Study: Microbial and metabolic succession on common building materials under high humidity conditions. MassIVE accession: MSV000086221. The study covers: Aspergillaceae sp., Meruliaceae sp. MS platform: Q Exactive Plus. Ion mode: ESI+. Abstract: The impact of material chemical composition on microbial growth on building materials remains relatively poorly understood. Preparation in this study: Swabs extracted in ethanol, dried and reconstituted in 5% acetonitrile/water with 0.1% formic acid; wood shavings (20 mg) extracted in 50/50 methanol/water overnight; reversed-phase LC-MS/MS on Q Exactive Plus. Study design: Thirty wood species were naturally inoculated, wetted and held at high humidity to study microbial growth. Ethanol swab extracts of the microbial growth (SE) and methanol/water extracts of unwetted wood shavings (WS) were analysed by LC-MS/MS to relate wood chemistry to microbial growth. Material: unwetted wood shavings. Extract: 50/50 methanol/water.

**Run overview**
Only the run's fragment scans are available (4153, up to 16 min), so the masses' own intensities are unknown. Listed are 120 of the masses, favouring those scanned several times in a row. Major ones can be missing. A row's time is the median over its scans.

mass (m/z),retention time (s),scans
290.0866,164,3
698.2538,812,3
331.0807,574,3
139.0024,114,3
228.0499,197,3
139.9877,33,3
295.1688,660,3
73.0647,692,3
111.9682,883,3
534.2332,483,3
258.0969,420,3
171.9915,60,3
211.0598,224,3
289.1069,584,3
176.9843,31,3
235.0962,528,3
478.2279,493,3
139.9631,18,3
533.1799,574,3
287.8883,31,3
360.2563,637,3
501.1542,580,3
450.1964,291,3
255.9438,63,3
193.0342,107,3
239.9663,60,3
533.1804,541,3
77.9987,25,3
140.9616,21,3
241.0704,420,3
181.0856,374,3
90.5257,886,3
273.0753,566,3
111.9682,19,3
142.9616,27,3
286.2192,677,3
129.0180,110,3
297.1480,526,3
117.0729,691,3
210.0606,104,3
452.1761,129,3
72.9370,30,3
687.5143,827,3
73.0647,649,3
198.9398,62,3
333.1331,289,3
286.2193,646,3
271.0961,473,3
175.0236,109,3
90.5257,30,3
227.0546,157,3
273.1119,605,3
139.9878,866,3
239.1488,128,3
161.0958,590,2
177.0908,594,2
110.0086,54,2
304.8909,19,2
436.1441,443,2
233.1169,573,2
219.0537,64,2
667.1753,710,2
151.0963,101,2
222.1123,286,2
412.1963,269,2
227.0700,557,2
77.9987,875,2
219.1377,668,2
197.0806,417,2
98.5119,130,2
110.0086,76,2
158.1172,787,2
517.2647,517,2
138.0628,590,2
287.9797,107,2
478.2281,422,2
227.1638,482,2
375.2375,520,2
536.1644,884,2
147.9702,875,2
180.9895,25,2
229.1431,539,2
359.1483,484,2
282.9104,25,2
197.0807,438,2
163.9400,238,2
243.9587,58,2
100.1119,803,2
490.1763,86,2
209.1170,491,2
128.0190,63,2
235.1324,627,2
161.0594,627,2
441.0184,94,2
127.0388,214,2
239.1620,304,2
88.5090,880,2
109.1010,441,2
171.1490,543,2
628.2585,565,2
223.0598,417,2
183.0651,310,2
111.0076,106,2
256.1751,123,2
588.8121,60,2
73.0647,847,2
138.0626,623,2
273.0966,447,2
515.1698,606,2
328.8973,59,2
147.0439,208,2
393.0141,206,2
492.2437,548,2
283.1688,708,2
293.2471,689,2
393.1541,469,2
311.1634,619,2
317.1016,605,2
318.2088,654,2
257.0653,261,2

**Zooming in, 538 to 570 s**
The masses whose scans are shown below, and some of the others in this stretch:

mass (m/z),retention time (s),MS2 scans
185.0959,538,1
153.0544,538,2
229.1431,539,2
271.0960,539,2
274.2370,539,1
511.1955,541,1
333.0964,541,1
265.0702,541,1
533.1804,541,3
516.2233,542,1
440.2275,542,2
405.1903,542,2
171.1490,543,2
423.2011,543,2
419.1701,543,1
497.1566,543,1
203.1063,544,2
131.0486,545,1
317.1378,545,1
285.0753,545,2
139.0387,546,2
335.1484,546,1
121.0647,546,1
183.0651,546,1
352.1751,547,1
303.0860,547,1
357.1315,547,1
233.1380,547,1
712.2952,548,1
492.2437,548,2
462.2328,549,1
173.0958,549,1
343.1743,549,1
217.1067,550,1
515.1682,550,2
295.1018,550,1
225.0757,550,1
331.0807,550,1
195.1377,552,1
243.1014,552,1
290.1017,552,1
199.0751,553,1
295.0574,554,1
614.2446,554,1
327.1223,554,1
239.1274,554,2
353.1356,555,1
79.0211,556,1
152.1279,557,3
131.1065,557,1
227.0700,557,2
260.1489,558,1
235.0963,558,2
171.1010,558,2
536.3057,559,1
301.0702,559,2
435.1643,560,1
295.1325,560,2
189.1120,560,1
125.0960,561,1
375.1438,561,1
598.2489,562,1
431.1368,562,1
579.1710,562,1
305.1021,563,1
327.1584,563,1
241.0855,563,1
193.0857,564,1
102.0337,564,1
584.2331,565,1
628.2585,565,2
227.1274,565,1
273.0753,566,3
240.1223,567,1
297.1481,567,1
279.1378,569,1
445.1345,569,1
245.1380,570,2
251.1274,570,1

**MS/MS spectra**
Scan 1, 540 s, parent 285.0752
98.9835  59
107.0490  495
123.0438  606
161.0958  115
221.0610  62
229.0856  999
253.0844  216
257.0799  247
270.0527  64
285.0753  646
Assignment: Likely formula C16H12O5 ([M+H]+, ion C16H13O5+). Estimated probability 0.94.
Peaks:
  m/z 285.0753 precursor
  m/z 257.0799 C15H13O4+ (loss of CO)
  m/z 229.0856 C14H13O3+ (loss of C2O2)
  m/z 123.0438 C7H7O2+
  m/z 107.0490 C7H7O+

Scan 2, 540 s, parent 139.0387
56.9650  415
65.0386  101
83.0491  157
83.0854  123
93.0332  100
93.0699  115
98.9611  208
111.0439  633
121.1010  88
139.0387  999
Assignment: The ion is C7H7O3+. Estimated probability 1.00.
Peaks:
  m/z 139.0387 precursor
  m/z 111.0439 C6H7O2+ (loss of CO)
  m/z 93.0332 C6H5O+ (loss of CH2O2)
  m/z 83.0491 C5H7O+ (loss of C2O2)
  m/z 65.0386 C5H5+ (loss of C2H2O3)

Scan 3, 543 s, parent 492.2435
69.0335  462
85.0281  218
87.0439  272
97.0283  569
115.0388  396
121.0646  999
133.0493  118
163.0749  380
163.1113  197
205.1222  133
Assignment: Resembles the [M+NH4]+ spectrum of a known compound (CC(CCc1ccc(O)cc1)OC1OC(COC2OCC(O)(CO)C2O)C(O)C(O)C1O, m/z 478.2283); the precursor differs by +CH2. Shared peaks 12, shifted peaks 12. Ion C22H38NO11+, neutral C22H34O11. Probably one more CH2 (methylated form or homolog); the site is not known. The scaffold is a hypothesis.
Peaks:
  m/z 205.1222 C13H17O2+
  m/z 163.1113 C11H15O+
  m/z 163.0749 C10H11O2+
  m/z 133.0493 C5H9O4+
  m/z 121.0646 C8H9O+
  m/z 115.0388 C5H7O3+
  m/z 97.0283 C5H5O2+
  m/z 87.0439 C4H7O2+
  m/z 85.0281 C4H5O2+
  m/z 69.0335 C4H5O+

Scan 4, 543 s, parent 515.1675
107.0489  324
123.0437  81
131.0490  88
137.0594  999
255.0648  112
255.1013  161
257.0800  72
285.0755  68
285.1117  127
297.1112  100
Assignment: Likely formula C30H26O8 ([M+H]+, ion C30H27O8+). Estimated probability 0.94.
Peaks:
  m/z 297.1112 C18H17O4+
  m/z 285.1117 C17H17O4+
  m/z 285.0755 C16H13O5+
  m/z 257.0800 C15H13O4+
  m/z 255.1013 C16H15O3+
  m/z 255.0648 C15H11O4+
  m/z 137.0594 C8H9O2+
  m/z 131.0490 C9H7O+
  m/z 123.0437 C7H7O2+
  m/z 107.0489 C7H7O+

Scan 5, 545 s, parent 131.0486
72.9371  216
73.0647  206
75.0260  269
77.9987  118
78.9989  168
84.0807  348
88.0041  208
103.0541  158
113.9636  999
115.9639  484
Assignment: Mass differences fit CO to 103.0541. By mass alone: 103.0541 C8H7+, 84.0807 C5H10N+. Often a marker: 84.0807 (lysine or pipecolate immonium); isomers are possible. No confident formula. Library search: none.

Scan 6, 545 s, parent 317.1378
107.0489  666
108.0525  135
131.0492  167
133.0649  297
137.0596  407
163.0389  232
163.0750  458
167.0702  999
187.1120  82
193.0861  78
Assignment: Likely formula C18H20O5 ([M+H]+, ion C18H21O5+). Estimated probability 0.97.
Peaks:
  m/z 193.0861 C11H13O3+
  m/z 187.1120 C13H15O+
  m/z 167.0702 C9H11O3+
  m/z 163.0750 C10H11O2+
  m/z 163.0389 C9H7O3+
  m/z 137.0596 C8H9O2+
  m/z 133.0649 C9H9O+
  m/z 131.0492 C9H7O+
  m/z 107.0489 C7H7O+
Ranked candidates for C18H20O5 [M+H]+:
  Sequosempervirin B, COc1cc(C(C=Cc2ccc(O)cc2)C(O)CO)ccc1O, p=0.20
  COc1ccc2c(c1)OC(c1ccc(O)cc1)C(OC)C2OC (in silico), p=0.03
  something else, p=0.77

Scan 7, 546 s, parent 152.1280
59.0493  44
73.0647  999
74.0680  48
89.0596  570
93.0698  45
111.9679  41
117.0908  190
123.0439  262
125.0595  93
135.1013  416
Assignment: Likely formula C6H14O3 ([M+NH4]+, ion C6H18NO3+). Estimated probability 1.00. Class: Organooxygen compounds.
Peaks:
  m/z 135.1013 C6H15O3+ (loss of NH3)
  m/z 117.0908 C6H13O2+ (loss of H2O + NH3)
  m/z 89.0596 C4H9O2+
  m/z 73.0647 C4H9O+
  m/z 59.0493 C3H7O+
Ranked candidates for C6H14O3 [M+NH4]+:
  2-(2-Ethoxyethoxy)ethanol, CCOCCOCCO, p=0.28
  something else, p=0.72

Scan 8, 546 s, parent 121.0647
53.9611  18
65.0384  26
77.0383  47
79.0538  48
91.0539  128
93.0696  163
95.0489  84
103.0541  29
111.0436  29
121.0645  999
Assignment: The ion is C8H9O+. Estimated probability 1.00.
Peaks:
  m/z 121.0645 precursor
  m/z 103.0541 C8H7+ (loss of H2O)
  m/z 95.0489 C6H7O+ (loss of C2H2)
  m/z 93.0696 C7H9+ (loss of CO)
  m/z 91.0539 C7H7+ (loss of CH2O)
  m/z 79.0538 C6H7+ (loss of C2H2O)
  m/z 77.0383 C6H5+ (loss of C2H4O)
  m/z 65.0384 C5H5+ (loss of C3H4O)

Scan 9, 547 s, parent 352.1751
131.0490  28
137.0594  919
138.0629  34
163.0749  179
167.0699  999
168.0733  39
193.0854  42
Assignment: The ion is C18H26NO6+. Estimated probability 1.00. Class: Linear 1,3-diarylpropanoids.
Peaks:
  m/z 193.0854 C11H13O3+
  m/z 167.0699 C9H11O3+
  m/z 163.0749 C10H11O2+
  m/z 137.0594 C8H9O2+

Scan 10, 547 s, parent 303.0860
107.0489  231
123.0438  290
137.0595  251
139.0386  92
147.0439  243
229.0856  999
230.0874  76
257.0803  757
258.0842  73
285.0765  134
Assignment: Likely formula C16H14O6 ([M+H]+, ion C16H15O6+). Estimated probability 0.95.
Peaks:
  m/z 285.0765 C16H13O5+ (loss of H2O)
  m/z 257.0803 C15H13O4+ (loss of CH2O2)
  m/z 229.0856 C14H13O3+ (loss of C2H2O3)
  m/z 147.0439 C9H7O2+
  m/z 139.0386 C7H7O3+
  m/z 137.0595 C8H9O2+
  m/z 123.0438 C7H7O2+
  m/z 107.0489 C7H7O+

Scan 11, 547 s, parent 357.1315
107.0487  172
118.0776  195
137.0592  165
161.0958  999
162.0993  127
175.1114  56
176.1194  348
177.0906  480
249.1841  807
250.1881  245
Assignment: Likely formula C18H22O6 ([M+Na]+, ion C18H22NaO6+). This ion alone may not settle the call. Estimated probability 0.92.
Peaks:
  m/z 177.0906 C11H13O2+
  m/z 176.1194 C12H16O+•
  m/z 175.1114 C12H15O+
  m/z 161.0958 C11H13O+
  m/z 137.0592 C8H9O2+
  m/z 118.0776 C9H10+•
  m/z 107.0487 C7H7O+

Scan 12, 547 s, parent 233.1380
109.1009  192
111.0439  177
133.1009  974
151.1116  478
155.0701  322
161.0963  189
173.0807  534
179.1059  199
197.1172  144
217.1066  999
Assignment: Likely formula C11H20O5 ([M+H]+, ion C11H21O5+). Estimated probability 0.97.
Peaks:
  m/z 217.1066 C10H17O5+ (loss of CH4)
  m/z 197.1172 C11H17O3+ (loss of 2 H2O)
  m/z 179.1059 C11H15O2+ (loss of 3 H2O)
  m/z 173.0807 C8H13O4+ (loss of C3H8O)
  m/z 161.0963 C11H13O+
  m/z 155.0701 C8H11O3+
  m/z 151.1116 C10H15O+
  m/z 133.1009 C10H13+
  m/z 111.0439 C6H7O2+
  m/z 109.1009 C8H13+
Ranked candidates for C11H20O5 [M+H]+:
  3-hydroxyundecanedioic acid, O=C(O)CCCCCCCC(O)CC(=O)O, p=0.15
  something else, p=0.85

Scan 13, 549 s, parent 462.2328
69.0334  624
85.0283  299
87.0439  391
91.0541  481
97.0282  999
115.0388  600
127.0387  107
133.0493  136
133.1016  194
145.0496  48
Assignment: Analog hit: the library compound | CC1(C)C2CC=C(COC3OC(COC4OCC(O)(CO)C4O)C(O)C(O)C3O)C1C2 | [M+NH4]+ | delta -2.0157 | -H2. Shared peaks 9, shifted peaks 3. Ion C21H36NO10+, neutral C21H32O10. Treat the relationship as a lead only.
Peaks:
  m/z 145.0496 C6H9O4+
  m/z 133.1016 C10H13+
  m/z 133.0493 C5H9O4+
  m/z 127.0387 C6H7O3+
  m/z 115.0388 C5H7O3+
  m/z 97.0282 C5H5O2+
  m/z 91.0541 C7H7+
  m/z 87.0439 C4H7O2+
  m/z 85.0283 C4H5O2+
  m/z 69.0334 C4H5O+

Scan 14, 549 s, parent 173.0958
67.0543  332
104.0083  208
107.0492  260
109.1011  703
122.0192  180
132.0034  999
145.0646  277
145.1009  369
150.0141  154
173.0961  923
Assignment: Tentative composition C12H13O+.

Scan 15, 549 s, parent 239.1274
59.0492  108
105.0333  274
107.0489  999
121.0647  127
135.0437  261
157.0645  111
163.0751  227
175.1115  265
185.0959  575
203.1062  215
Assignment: Likely formula C13H18O4 ([M+H]+, ion C13H19O4+). Estimated probability 0.95.
Peaks:
  m/z 203.1062 C13H15O2+ (loss of 2 H2O)
  m/z 185.0959 C13H13O+ (loss of 3 H2O)
  m/z 175.1115 C12H15O+ (loss of CH2O2 + H2O)
  m/z 163.0751 C10H11O2+ (loss of C3H8O2)
  m/z 157.0645 C11H9O+
  m/z 135.0437 C8H7O2+
  m/z 121.0647 C8H9O+
  m/z 107.0489 C7H7O+
  m/z 105.0333 C7H5O+
  m/z 59.0492 C3H7O+

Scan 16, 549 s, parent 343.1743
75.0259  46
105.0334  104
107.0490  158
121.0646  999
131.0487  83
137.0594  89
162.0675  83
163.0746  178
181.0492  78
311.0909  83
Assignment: Tentative composition C17H27O7+. Estimated probability 0.63.
Peaks:
  m/z 181.0492 C9H9O4+
  m/z 163.0746 C10H11O2+
  m/z 137.0594 C8H9O2+
  m/z 131.0487 C9H7O+
  m/z 121.0646 C8H9O+
  m/z 107.0490 C7H7O+
  m/z 105.0334 C7H5O+

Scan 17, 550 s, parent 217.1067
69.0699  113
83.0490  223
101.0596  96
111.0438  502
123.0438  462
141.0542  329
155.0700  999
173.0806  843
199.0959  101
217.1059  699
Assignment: The ion is C10H17O5+. Possibly formed in the source. Estimated probability 0.99.
Peaks:
  m/z 217.1059 precursor
  m/z 199.0959 C10H15O4+ (loss of H2O)
  m/z 173.0806 C8H13O4+ (loss of C2H4O)
  m/z 155.0700 C8H11O3+ (loss of C2H6O2)
  m/z 141.0542 C7H9O3+ (loss of C3H8O2)
  m/z 123.0438 C7H7O2+
  m/z 111.0438 C6H7O2+
  m/z 101.0596 C5H9O2+
  m/z 83.0490 C5H7O+
  m/z 69.0699 C5H9+

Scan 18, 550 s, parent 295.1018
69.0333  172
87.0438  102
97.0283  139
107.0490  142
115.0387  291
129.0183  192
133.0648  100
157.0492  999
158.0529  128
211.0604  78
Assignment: Tentative composition C11H19O9+. Estimated probability 0.53.
Peaks:
  m/z 211.0604 C10H11O5+
  m/z 157.0492 C7H9O4+
  m/z 133.0648 C9H9O+
  m/z 129.0183 C5H5O4+
  m/z 115.0387 C5H7O3+
  m/z 107.0490 C7H7O+
  m/z 97.0283 C5H5O2+
  m/z 87.0438 C4H7O2+
  m/z 69.0333 C4H5O+

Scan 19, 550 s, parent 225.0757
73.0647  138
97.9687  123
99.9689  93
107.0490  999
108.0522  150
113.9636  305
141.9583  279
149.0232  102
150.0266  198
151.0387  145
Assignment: Likely formula C11H12O5 ([M+H]+, ion C11H13O5+). Estimated probability 0.77.
Peaks:
  m/z 151.0387 C8H7O3+ (loss of C3H6O2)
  m/z 149.0232 C8H5O3+ (loss of C3H8O2)
  m/z 107.0490 C7H7O+
  m/z 73.0647 C4H9O+

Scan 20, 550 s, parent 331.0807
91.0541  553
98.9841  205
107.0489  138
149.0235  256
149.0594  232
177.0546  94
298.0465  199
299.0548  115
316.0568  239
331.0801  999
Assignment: The ion is C17H15O7+. Estimated probability 0.96.
Peaks:
  m/z 331.0801 precursor
  m/z 316.0568 C16H12O7+•
  m/z 299.0548 C16H11O6+ (loss of CH4O)
  m/z 298.0465 C16H10O6+•
  m/z 177.0546 C10H9O3+
  m/z 149.0594 C9H9O2+
  m/z 149.0235 C8H5O3+
  m/z 107.0489 C7H7O+
  m/z 91.0541 C7H7+

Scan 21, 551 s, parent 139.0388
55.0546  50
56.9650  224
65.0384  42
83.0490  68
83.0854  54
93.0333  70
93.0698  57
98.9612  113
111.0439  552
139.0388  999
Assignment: The ion is C7H7O3+. Estimated probability 1.00.
Peaks:
  m/z 139.0388 precursor
  m/z 111.0439 C6H7O2+ (loss of CO)
  m/z 93.0333 C6H5O+ (loss of CH2O2)
  m/z 83.0490 C5H7O+ (loss of C2O2)
  m/z 65.0384 C5H5+ (loss of C2H2O3)
  m/z 55.0546 C4H7+ (loss of C3O3)

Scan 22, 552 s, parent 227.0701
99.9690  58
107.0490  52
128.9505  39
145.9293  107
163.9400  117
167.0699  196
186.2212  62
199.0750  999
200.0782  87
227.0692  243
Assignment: The ion is C14H11O3+. Estimated probability 0.97.
Peaks:
  m/z 227.0692 precursor
  m/z 199.0750 C13H11O2+ (loss of CO)
  m/z 107.0490 C7H7O+

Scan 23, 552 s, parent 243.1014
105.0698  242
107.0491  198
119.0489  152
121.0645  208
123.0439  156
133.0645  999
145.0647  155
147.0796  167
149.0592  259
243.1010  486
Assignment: The ion is C15H15O3+. Estimated probability 1.00.
Peaks:
  m/z 243.1010 precursor
  m/z 149.0592 C9H9O2+ (loss of C6H6O)
  m/z 147.0796 C10H11O+ (loss of C5H4O2)
  m/z 145.0647 C10H9O+ (loss of C5H6O2)
  m/z 133.0645 C9H9O+
  m/z 123.0439 C7H7O2+
  m/z 121.0645 C8H9O+
  m/z 119.0489 C8H7O+
  m/z 107.0491 C7H7O+
  m/z 105.0698 C8H9+

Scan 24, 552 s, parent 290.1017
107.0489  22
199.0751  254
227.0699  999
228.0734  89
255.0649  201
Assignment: Likely formula C15H12O5 ([M+NH4]+, ion C15H16NO5+). Estimated probability 0.98.
Peaks:
  m/z 255.0649 C15H11O4+ (loss of H2O + NH3)
  m/z 227.0699 C14H11O3+ (loss of CH5NO2)
  m/z 199.0751 C13H11O2+ (loss of C2H5NO3)

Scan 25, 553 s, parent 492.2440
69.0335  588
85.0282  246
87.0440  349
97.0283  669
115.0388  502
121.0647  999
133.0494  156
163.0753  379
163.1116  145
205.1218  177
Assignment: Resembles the [M+NH4]+ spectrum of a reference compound (CC(CCc1ccc(O)cc1)OC1OC(COC2OCC(O)(CO)C2O)C(O)C(O)C1O, m/z 478.2283); the precursor differs by +CH2. (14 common, 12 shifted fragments) So [M+NH4]+ of C22H34O11. Most simply one more CH2 (methylated form or homolog), position undetermined. The link is tentative.
Peaks:
  m/z 205.1218 C13H17O2+
  m/z 163.1116 C11H15O+
  m/z 163.0753 C10H11O2+
  m/z 133.0494 C5H9O4+
  m/z 121.0647 C8H9O+
  m/z 115.0388 C5H7O3+
  m/z 97.0283 C5H5O2+
  m/z 87.0440 C4H7O2+
  m/z 85.0282 C4H5O2+
  m/z 69.0335 C4H5O+

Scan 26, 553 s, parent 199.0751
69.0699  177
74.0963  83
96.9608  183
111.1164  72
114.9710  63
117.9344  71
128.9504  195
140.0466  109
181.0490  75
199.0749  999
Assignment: The ion is C13H11O2+. Possibly formed in the source.

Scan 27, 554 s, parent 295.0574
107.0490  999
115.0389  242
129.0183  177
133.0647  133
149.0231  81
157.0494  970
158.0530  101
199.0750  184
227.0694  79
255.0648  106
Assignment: Elutes with scan 24, and the two masses fit one molecule, C15H12O5, as [M+NH4]+ there and [M+Na]+ here. The ion is then C15H12NaO5+.
Peaks:
  m/z 255.0648 C15H11O4+ (loss of HNaO)
  m/z 227.0694 C14H11O3+ (loss of CHNaO2)
  m/z 199.0750 C13H11O2+ (loss of C2HNaO3)
  m/z 157.0494 C7H9O4+
  m/z 149.0231 C8H5O3+
  m/z 133.0647 C9H9O+
  m/z 129.0183 C5H5O4+
  m/z 115.0389 C5H7O3+
  m/z 107.0490 C7H7O+

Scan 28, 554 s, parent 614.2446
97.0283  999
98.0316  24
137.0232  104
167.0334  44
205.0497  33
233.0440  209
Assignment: Formula candidates: C28H40NO14+, score 0.80. If right, neutral C28H36O14, [M+NH4]+. Under C28H40NO14+: assigned ions: 233.0440 C12H9O5+, 167.0334 C8H7O4+, 137.0232 C7H5O3+, 97.0283 C5H5O2+. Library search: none.

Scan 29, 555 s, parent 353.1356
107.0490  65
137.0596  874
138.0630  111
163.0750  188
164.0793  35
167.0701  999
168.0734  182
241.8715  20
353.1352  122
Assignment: Likely formula C19H22O5 ([M+Na]+, ion C19H22NaO5+). This ion alone may not settle the call. Estimated probability 0.85.
Peaks:
  m/z 353.1352 precursor
  m/z 167.0701 C9H11O3+
  m/z 163.0750 C10H11O2+
  m/z 137.0596 C8H9O2+
  m/z 107.0490 C7H7O+

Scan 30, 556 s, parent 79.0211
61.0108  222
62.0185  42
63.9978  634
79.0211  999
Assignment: Best structure, with high confidence: Dimethyl sulfoxide, C[S+](C)[O-] (C2H6OS, [M+H]+). Estimated probability 0.90.
Peaks:
  m/z 79.0211 precursor
  m/z 61.0108 C2H5S+ (loss of H2O)
Ranked candidates for C2H6OS [M+H]+:
  Dimethyl sulfoxide, C[S+](C)[O-], p=0.90
  something else, p=0.10

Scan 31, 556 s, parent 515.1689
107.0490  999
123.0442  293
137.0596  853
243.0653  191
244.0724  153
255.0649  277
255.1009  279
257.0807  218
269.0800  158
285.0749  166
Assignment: Likely formula C30H26O8 ([M+H]+, ion C30H27O8+). Estimated probability 0.95.
Peaks:
  m/z 285.0749 C16H13O5+
  m/z 269.0800 C16H13O4+
  m/z 257.0807 C15H13O4+
  m/z 255.1009 C16H15O3+
  m/z 255.0649 C15H11O4+
  m/z 244.0724 C14H12O4+•
  m/z 243.0653 C14H11O4+
  m/z 137.0596 C8H9O2+
  m/z 123.0442 C7H7O2+
  m/z 107.0490 C7H7O+

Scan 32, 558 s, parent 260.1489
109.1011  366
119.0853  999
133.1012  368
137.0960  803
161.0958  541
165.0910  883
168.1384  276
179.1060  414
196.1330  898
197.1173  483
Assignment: The ion is C12H22NO5+. Estimated probability 1.00.
Peaks:
  m/z 197.1173 C11H17O3+ (loss of CH5NO2)
  m/z 196.1330 C11H18NO2+ (loss of CH2O2 + H2O)
  m/z 179.1060 C11H15O2+
  m/z 168.1384 C10H18NO+ (loss of C2H4O4)
  m/z 165.0910 C10H13O2+
  m/z 161.0958 C11H13O+
  m/z 137.0960 C9H13O+
  m/z 133.1012 C10H13+
  m/z 119.0853 C9H11+
  m/z 109.1011 C8H13+

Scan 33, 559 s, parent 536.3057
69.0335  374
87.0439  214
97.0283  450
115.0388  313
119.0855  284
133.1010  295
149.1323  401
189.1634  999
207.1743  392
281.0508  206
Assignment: Likely formula C25H42O11 ([M+NH4]+, ion C25H46NO11+). Estimated probability 0.99.
Peaks:
  m/z 281.0508 C9H13O10+
  m/z 207.1743 C14H23O+
  m/z 189.1634 C14H21+
  m/z 149.1323 C11H17+
  m/z 133.1010 C10H13+
  m/z 119.0855 C9H11+
  m/z 115.0388 C5H7O3+
  m/z 97.0283 C5H5O2+
  m/z 87.0439 C4H7O2+
  m/z 69.0335 C4H5O+

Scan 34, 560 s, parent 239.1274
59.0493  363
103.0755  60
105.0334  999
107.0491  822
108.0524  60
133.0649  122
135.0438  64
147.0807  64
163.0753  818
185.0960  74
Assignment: Likely formula C13H18O4 ([M+H]+, ion C13H19O4+). Estimated probability 0.93.
Peaks:
  m/z 185.0960 C13H13O+ (loss of 3 H2O)
  m/z 163.0753 C10H11O2+ (loss of C3H8O2)
  m/z 147.0807 C10H11O+ (loss of C3H8O3)
  m/z 135.0438 C8H7O2+
  m/z 133.0649 C9H9O+
  m/z 107.0491 C7H7O+
  m/z 105.0334 C7H5O+
  m/z 103.0755 C5H11O2+
  m/z 59.0493 C3H7O+
Ranked candidates for C13H18O4 [M+H]+:
  2-[2-(2-methoxyethoxy)ethoxy]-1-phenylethanone, COCCOCCOCC(=O)c1ccccc1, p=0.14
  1-(2-hydroxypropoxy)propan-2-yl benzoate, CC(O)COCC(C)OC(=O)c1ccccc1, p=0.09
  something else, p=0.77

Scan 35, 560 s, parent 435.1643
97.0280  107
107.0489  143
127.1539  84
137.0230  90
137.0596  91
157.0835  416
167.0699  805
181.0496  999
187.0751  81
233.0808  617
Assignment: [M+H]+ of C22H26O9; best candidate, uncertain: Ciwujiatone, COc1cc(C(=O)C2COC(c3cc(OC)c(O)c(OC)c3)C2CO)cc(OC)c1O. Estimated probability 0.61.
Peaks:
  m/z 233.0808 C13H13O4+
  m/z 187.0751 C12H11O2+
  m/z 181.0496 C9H9O4+
  m/z 167.0699 C9H11O3+
  m/z 137.0596 C8H9O2+
  m/z 137.0230 C7H5O3+
  m/z 107.0489 C7H7O+
  m/z 97.0280 C5H5O2+
Ranked candidates for C22H26O9 [M+H]+:
  Ciwujiatone, COc1cc(C(=O)C2COC(c3cc(OC)c(O)c(OC)c3)C2CO)cc(OC)c1O, p=0.61
  something else, p=0.39

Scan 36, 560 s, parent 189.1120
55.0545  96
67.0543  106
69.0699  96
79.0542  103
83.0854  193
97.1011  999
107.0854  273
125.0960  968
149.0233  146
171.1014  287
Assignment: [M+H]+, C9H16O4, O=C(O)CCCCCCCC(=O)O, Azelaic acid [level 2].
Peaks:
  m/z 171.1014 C9H15O3+ (loss of H2O)
  m/z 125.0960 C8H13O+ (loss of CH2O2 + H2O)
  m/z 107.0854 C8H11+
  m/z 97.1011 C7H13+ (loss of C2H4O4)
  m/z 83.0854 C6H11+
  m/z 79.0542 C6H7+
  m/z 69.0699 C5H9+
  m/z 67.0543 C5H7+
  m/z 55.0545 C4H7+

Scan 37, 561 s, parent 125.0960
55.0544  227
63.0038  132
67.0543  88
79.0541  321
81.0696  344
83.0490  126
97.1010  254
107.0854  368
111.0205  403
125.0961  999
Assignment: The ion is C8H13O+. Estimated probability 0.96.
Peaks:
  m/z 125.0961 precursor
  m/z 107.0854 C8H11+ (loss of H2O)
  m/z 97.1010 C7H13+ (loss of CO)
  m/z 83.0490 C5H7O+ (loss of C3H6)
  m/z 81.0696 C6H9+ (loss of C2H4O)
  m/z 79.0541 C6H7+ (loss of C2H6O)
  m/z 67.0543 C5H7+ (loss of C3H6O)
  m/z 55.0544 C4H7+ (loss of C4H6O)

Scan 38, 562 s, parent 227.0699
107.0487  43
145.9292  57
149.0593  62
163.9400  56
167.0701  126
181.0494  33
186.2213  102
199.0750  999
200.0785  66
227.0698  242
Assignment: The ion is C14H11O3+. Estimated probability 0.97.
Peaks:
  m/z 227.0698 precursor
  m/z 199.0750 C13H11O2+ (loss of CO)
  m/z 107.0487 C7H7O+

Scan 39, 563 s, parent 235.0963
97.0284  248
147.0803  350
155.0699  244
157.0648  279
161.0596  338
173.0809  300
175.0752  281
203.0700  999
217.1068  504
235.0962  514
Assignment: Likely formula C13H14O4 ([M+H]+, ion C13H15O4+). Estimated probability 0.89.
Peaks:
  m/z 235.0962 precursor
  m/z 203.0700 C12H11O3+ (loss of CH4O)
  m/z 175.0752 C11H11O2+ (loss of C2H4O2)
  m/z 161.0596 C10H9O2+ (loss of C3H6O2)
  m/z 157.0648 C11H9O+ (loss of C2H6O3)
  m/z 155.0699 C8H11O3+ (loss of C5H4O)
  m/z 147.0803 C10H11O+ (loss of C3H4O3)
  m/z 97.0284 C5H5O2+

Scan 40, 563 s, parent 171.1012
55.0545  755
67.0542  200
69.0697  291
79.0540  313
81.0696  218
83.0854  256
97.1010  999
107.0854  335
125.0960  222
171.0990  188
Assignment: The ion is C9H15O3+. Estimated probability 1.00. Class: Lactones.
Peaks:
  m/z 125.0960 C8H13O+ (loss of CH2O2)
  m/z 107.0854 C8H11+ (loss of CH2O2 + H2O)
  m/z 97.1010 C7H13+ (loss of C2H2O3)
  m/z 83.0854 C6H11+ (loss of C3H4O3)
  m/z 81.0696 C6H9+ (loss of C3H6O3)
  m/z 79.0540 C6H7+ (loss of C3H8O3)
  m/z 69.0697 C5H9+
  m/z 67.0542 C5H7+
  m/z 55.0545 C4H7+

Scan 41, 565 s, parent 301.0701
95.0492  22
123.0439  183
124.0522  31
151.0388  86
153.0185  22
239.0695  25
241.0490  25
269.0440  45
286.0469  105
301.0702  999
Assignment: The ion is C16H13O6+. Estimated probability 1.00.
Peaks:
  m/z 301.0702 precursor
  m/z 286.0469 C15H10O6+•
  m/z 269.0440 C15H9O5+ (loss of CH4O)
  m/z 241.0490 C14H9O4+ (loss of C2H4O2)
  m/z 239.0695 C15H11O3+ (loss of CH2O3)
  m/z 153.0185 C7H5O4+
  m/z 151.0388 C8H7O3+
  m/z 124.0522 C7H8O2+•
  m/z 123.0439 C7H7O2+
  m/z 95.0492 C6H7O+

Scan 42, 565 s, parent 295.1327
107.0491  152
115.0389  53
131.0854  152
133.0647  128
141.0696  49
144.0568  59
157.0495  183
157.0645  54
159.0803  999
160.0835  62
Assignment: The ion is C19H19O3+. Estimated probability 0.96.
Peaks:
  m/z 159.0803 C11H11O+
  m/z 157.0645 C11H9O+
  m/z 141.0696 C11H9+
  m/z 133.0647 C9H9O+
  m/z 131.0854 C10H11+
  m/z 115.0389 C5H7O3+
  m/z 107.0491 C7H7O+
Ranked candidates for C19H18O3 [M+H]+:
  O=C(CCC=CC=Cc1ccc(O)cc1)c1ccc(O)cc1 (in silico), p=0.19
  something else, p=0.81

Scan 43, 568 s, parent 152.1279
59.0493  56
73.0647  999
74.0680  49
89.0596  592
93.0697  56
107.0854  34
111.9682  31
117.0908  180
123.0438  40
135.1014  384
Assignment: [M+NH4]+ of C6H14O3; best candidate, uncertain: 2-(2-Ethoxyethoxy)ethanol, CCOCCOCCO. Estimated probability 0.54. Class: Organooxygen compounds.
Peaks:
  m/z 135.1014 C6H15O3+ (loss of NH3)
  m/z 117.0908 C6H13O2+ (loss of H2O + NH3)
  m/z 89.0596 C4H9O2+
  m/z 73.0647 C4H9O+
  m/z 59.0493 C3H7O+
Ranked candidates for C6H14O3 [M+NH4]+:
  2-(2-Ethoxyethoxy)ethanol, CCOCCOCCO, p=0.54
  something else, p=0.46

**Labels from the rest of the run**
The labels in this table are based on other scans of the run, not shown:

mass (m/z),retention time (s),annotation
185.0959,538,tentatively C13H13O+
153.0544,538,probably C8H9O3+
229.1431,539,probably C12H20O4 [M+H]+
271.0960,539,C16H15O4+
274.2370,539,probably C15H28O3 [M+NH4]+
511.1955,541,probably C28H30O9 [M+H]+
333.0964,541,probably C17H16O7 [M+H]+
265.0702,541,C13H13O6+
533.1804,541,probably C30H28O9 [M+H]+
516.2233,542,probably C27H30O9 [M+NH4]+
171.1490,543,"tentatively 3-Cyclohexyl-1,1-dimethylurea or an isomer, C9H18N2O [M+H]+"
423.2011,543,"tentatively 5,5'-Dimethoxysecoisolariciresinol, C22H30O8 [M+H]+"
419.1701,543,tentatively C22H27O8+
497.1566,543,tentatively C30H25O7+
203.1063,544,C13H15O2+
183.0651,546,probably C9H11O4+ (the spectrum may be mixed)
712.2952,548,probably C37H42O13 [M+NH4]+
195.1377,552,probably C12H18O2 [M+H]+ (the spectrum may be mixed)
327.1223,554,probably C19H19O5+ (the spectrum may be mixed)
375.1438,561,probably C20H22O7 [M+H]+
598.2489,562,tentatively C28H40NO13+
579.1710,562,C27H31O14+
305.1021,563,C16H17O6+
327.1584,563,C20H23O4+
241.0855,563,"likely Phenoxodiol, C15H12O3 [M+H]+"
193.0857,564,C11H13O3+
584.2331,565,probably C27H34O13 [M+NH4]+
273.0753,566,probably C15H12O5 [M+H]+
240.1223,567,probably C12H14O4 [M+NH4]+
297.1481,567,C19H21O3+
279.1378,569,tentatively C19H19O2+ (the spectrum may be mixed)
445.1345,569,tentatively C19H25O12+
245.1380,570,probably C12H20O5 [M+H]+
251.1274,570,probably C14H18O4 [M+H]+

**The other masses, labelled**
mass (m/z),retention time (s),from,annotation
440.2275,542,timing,"probably [M+NH4]+ of the molecule that gives 423.2011 (tentatively 5,5'-Dimethoxysecoisolariciresinol)"
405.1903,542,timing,"probably [M+H-H2O]+ of the molecule that gives 423.2011 (tentatively 5,5'-Dimethoxysecoisolariciresinol)"
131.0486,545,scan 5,unassigned
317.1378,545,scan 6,probably C18H20O5 [M+H]+
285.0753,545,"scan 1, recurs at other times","probably C16H12O5 [M+H]+ (perhaps background, or a peak's tail)"
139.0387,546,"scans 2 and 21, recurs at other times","C7H7O3+ (perhaps background, or a peak's tail)"
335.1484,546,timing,probably [M+H]+ of the molecule that gives 357.1315 (C18H22O6)
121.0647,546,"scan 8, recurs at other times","C8H9O+ (perhaps background, or a peak's tail)"
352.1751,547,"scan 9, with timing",probably [M+NH4]+ of the molecule that gives 357.1315 (C18H22O6)
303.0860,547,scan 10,probably C16H14O6 [M+H]+
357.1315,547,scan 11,probably C18H22O6 [M+Na]+
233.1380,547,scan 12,probably C11H20O5 [M+H]+
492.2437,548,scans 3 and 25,probably C22H34O11 [M+NH4]+
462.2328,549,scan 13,probably C21H32O10 [M+NH4]+
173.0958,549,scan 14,tentatively C12H13O+
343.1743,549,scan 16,tentatively C17H27O7+
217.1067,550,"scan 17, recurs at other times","C10H17O5+ (perhaps background, or a peak's tail)"
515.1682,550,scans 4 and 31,probably C30H26O8 [M+H]+
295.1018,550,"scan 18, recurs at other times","tentatively C11H19O9+ (perhaps background, or a peak's tail)"
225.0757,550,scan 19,probably C11H12O5 [M+H]+
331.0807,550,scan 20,C17H15O7+
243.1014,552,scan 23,C15H15O3+
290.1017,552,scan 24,probably C15H12O5 [M+NH4]+
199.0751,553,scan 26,probably C13H11O2+
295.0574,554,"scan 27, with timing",probably [M+Na]+ of the molecule that gives 290.1017 (C15H12O5)
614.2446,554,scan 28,unassigned
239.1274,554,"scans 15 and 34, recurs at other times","probably C13H18O4 [M+H]+ (perhaps background, or a peak's tail)"
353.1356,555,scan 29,probably C19H22O5 [M+Na]+
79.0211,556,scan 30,"Dimethyl sulfoxide, C2H6OS [M+H]+, usually a lab contaminant"
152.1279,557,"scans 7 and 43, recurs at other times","tentatively 2-(2-Ethoxyethoxy)ethanol, C6H14O3 [M+NH4]+, usually a lab contaminant (perhaps background, or a peak's tail)"
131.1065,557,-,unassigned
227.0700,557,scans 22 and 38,C14H11O3+
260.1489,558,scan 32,C12H22NO5+
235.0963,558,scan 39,probably C13H14O4 [M+H]+
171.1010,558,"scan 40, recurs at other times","C9H15O3+ (perhaps background, or a peak's tail)"
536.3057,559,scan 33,probably C25H42O11 [M+NH4]+
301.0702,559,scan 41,C16H13O6+
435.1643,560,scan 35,"tentatively Ciwujiatone, C22H26O9 [M+H]+"
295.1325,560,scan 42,C19H19O3+
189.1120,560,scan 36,"putatively Azelaic acid, C9H16O4 [M+H]+"
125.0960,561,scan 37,C8H13O+
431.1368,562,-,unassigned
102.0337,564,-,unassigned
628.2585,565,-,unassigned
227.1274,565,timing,probably [M+H-H2O]+ of the molecule that gives 245.1380 (C12H20O5)

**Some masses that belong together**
- At 543 s, 3 masses probably come from one molecule, tentatively 5,5'-Dimethoxysecoisolariciresinol (C22H30O8): 423.2011 [M+H]+, 440.2275 [M+NH4]+ and 405.1903 [M+H-H2O]+.
- At 547 s, 3 masses probably come from one molecule, C18H22O6: 357.1315 [M+Na]+, 335.1484 [M+H]+ and 352.1751 [M+NH4]+.
- At 552 s, 2 masses probably come from one molecule, C15H12O5: 290.1017 [M+NH4]+ and 295.0574 [M+Na]+.
- At 570 s, 2 masses probably come from one molecule, C12H20O5: 245.1380 [M+H]+ and 227.1274 [M+H-H2O]+.